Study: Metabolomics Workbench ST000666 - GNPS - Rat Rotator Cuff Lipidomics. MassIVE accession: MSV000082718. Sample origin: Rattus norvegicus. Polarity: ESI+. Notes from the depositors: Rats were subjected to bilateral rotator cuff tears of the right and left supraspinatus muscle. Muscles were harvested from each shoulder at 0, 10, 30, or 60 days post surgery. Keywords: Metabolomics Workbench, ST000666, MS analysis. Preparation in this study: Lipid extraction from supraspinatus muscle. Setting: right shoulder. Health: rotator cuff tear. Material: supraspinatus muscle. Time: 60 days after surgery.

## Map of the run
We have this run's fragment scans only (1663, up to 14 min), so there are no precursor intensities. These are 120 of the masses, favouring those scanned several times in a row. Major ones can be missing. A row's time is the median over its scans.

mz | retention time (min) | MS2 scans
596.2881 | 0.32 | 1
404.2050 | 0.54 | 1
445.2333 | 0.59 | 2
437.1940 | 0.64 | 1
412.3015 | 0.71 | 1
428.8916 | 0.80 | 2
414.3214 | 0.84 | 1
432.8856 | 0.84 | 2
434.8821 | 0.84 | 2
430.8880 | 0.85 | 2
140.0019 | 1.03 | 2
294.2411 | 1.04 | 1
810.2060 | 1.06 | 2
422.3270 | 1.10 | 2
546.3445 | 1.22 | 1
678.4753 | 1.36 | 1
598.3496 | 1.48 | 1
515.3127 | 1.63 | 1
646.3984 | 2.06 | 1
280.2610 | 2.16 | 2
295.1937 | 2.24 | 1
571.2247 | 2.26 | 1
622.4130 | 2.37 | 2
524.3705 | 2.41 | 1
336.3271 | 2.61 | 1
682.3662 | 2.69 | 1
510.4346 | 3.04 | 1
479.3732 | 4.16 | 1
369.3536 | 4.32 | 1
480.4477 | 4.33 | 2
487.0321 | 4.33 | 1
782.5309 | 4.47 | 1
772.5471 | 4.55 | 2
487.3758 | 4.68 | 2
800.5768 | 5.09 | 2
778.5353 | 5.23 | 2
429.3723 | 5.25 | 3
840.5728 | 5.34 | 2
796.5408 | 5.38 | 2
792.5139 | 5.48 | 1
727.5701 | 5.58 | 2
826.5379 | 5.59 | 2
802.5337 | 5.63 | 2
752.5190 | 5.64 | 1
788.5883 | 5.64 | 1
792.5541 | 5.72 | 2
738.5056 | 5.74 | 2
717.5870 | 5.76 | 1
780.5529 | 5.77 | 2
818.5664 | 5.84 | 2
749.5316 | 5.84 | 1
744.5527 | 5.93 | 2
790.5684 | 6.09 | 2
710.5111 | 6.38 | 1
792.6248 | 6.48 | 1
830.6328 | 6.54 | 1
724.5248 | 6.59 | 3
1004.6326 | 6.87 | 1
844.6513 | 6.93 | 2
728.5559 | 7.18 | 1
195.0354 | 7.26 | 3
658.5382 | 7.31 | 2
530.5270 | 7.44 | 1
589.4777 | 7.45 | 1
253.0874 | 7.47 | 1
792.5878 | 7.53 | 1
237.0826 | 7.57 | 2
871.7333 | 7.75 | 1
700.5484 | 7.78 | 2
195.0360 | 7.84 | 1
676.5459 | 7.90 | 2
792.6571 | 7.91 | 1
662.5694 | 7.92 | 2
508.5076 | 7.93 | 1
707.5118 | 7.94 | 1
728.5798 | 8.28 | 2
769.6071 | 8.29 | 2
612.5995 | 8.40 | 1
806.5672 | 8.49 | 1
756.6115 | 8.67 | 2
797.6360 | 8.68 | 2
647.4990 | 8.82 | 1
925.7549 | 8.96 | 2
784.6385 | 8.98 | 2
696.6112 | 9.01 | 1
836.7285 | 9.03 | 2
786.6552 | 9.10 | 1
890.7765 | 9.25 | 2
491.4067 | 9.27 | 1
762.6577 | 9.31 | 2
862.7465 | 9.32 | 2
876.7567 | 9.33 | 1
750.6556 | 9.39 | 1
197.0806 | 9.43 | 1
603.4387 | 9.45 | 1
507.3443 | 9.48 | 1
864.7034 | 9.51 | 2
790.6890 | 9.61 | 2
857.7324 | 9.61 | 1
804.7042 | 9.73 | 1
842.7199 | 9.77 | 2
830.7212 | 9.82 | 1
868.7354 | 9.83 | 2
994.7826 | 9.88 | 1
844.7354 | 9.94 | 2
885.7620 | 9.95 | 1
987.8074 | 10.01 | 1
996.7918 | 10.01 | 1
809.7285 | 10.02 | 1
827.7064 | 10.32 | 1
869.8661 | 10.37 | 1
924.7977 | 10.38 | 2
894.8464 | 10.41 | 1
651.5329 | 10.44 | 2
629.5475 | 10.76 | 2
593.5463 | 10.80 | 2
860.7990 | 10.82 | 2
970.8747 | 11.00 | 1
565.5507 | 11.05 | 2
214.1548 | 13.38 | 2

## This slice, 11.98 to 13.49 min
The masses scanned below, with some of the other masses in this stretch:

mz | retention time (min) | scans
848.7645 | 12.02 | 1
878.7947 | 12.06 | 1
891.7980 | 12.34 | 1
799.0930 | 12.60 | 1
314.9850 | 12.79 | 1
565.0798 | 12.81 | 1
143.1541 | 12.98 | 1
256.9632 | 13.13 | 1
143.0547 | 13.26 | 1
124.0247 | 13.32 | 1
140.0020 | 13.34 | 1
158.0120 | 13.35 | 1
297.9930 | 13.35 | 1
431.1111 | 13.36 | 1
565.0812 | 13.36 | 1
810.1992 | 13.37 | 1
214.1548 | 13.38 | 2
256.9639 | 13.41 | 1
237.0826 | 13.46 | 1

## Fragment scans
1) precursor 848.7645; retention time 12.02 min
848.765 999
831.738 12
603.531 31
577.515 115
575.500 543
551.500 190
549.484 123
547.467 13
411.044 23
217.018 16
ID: Level 3: TG 50:2 | C53H98O6 | [M+NH4]+.
Fragment ions:
m/z 549.484 C35H65O4+
m/z 551.500 C35H67O4+
m/z 575.500 C37H67O4+
m/z 577.515 C37H69O4+
m/z 603.531 C39H71O4+
m/z 848.765 precursor

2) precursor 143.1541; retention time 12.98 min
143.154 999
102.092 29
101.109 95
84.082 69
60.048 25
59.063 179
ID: Ion formula probably C8H19N2+. A better scan would help confirm this.

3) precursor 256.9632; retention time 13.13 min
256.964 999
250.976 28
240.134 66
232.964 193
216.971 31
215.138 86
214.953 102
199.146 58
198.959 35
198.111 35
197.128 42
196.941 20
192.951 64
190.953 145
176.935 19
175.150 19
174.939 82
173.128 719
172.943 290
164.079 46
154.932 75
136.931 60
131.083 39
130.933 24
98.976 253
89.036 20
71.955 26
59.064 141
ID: Likely inorganic or metal-containing ion. (p = 0.80)

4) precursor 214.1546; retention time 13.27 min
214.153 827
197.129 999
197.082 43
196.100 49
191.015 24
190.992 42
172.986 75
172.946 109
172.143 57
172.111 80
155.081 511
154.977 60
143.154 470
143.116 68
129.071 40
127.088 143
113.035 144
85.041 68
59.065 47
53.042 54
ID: Ion formula probably C10H20N3O2+. A better scan would help confirm this. (p = 0.73).
Fragment ions:
m/z 113.035 C4H5N2O2+
m/z 143.154 C8H19N2+
m/z 155.081 C7H11N2O2+
m/z 197.129 C10H17N2O2+
m/z 214.153 precursor

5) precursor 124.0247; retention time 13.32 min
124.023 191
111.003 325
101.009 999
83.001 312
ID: Probably not a sample metabolite as such: magnesium adduct ion, MgC4H6NO2+. (p = 0.80)

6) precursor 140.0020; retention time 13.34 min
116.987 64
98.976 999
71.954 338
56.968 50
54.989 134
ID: Likely inorganic or metal-containing ion. (p = 0.80)

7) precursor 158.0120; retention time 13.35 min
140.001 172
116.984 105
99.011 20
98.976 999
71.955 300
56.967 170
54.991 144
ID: Likely inorganic or metal-containing ion. (p = 0.80)

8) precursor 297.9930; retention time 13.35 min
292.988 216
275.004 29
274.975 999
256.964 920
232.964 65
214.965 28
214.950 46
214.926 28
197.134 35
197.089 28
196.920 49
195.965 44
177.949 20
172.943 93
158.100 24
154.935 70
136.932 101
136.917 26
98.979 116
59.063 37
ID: Likely inorganic or metal-containing ion. (p = 0.80)

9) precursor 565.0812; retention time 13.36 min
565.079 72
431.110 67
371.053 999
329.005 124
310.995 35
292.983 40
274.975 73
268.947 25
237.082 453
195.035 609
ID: Not annotated.

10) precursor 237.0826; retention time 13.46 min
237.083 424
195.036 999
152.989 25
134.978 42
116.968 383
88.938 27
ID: Likely inorganic or metal-containing ion. (p = 0.93)

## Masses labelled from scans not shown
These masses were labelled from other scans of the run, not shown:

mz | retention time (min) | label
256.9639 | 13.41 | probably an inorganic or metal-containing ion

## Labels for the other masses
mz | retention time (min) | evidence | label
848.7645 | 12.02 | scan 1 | TG 50:2, C53H98O6 [M+NH4]+
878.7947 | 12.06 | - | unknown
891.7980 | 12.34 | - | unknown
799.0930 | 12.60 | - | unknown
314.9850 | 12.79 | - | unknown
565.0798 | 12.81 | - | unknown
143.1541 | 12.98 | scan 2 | tentatively C8H19N2+
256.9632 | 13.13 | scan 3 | probably an inorganic or metal-containing ion
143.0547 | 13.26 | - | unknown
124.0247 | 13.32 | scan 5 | probably a magnesium adduct ion
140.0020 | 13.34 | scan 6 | probably an inorganic or metal-containing ion
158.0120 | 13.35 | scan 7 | probably an inorganic or metal-containing ion
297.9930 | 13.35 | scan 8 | probably an inorganic or metal-containing ion
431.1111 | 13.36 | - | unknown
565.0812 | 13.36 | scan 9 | unknown
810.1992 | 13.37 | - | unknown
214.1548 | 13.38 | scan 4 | tentatively C10H20N3O2+
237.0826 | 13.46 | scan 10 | probably an inorganic or metal-containing ion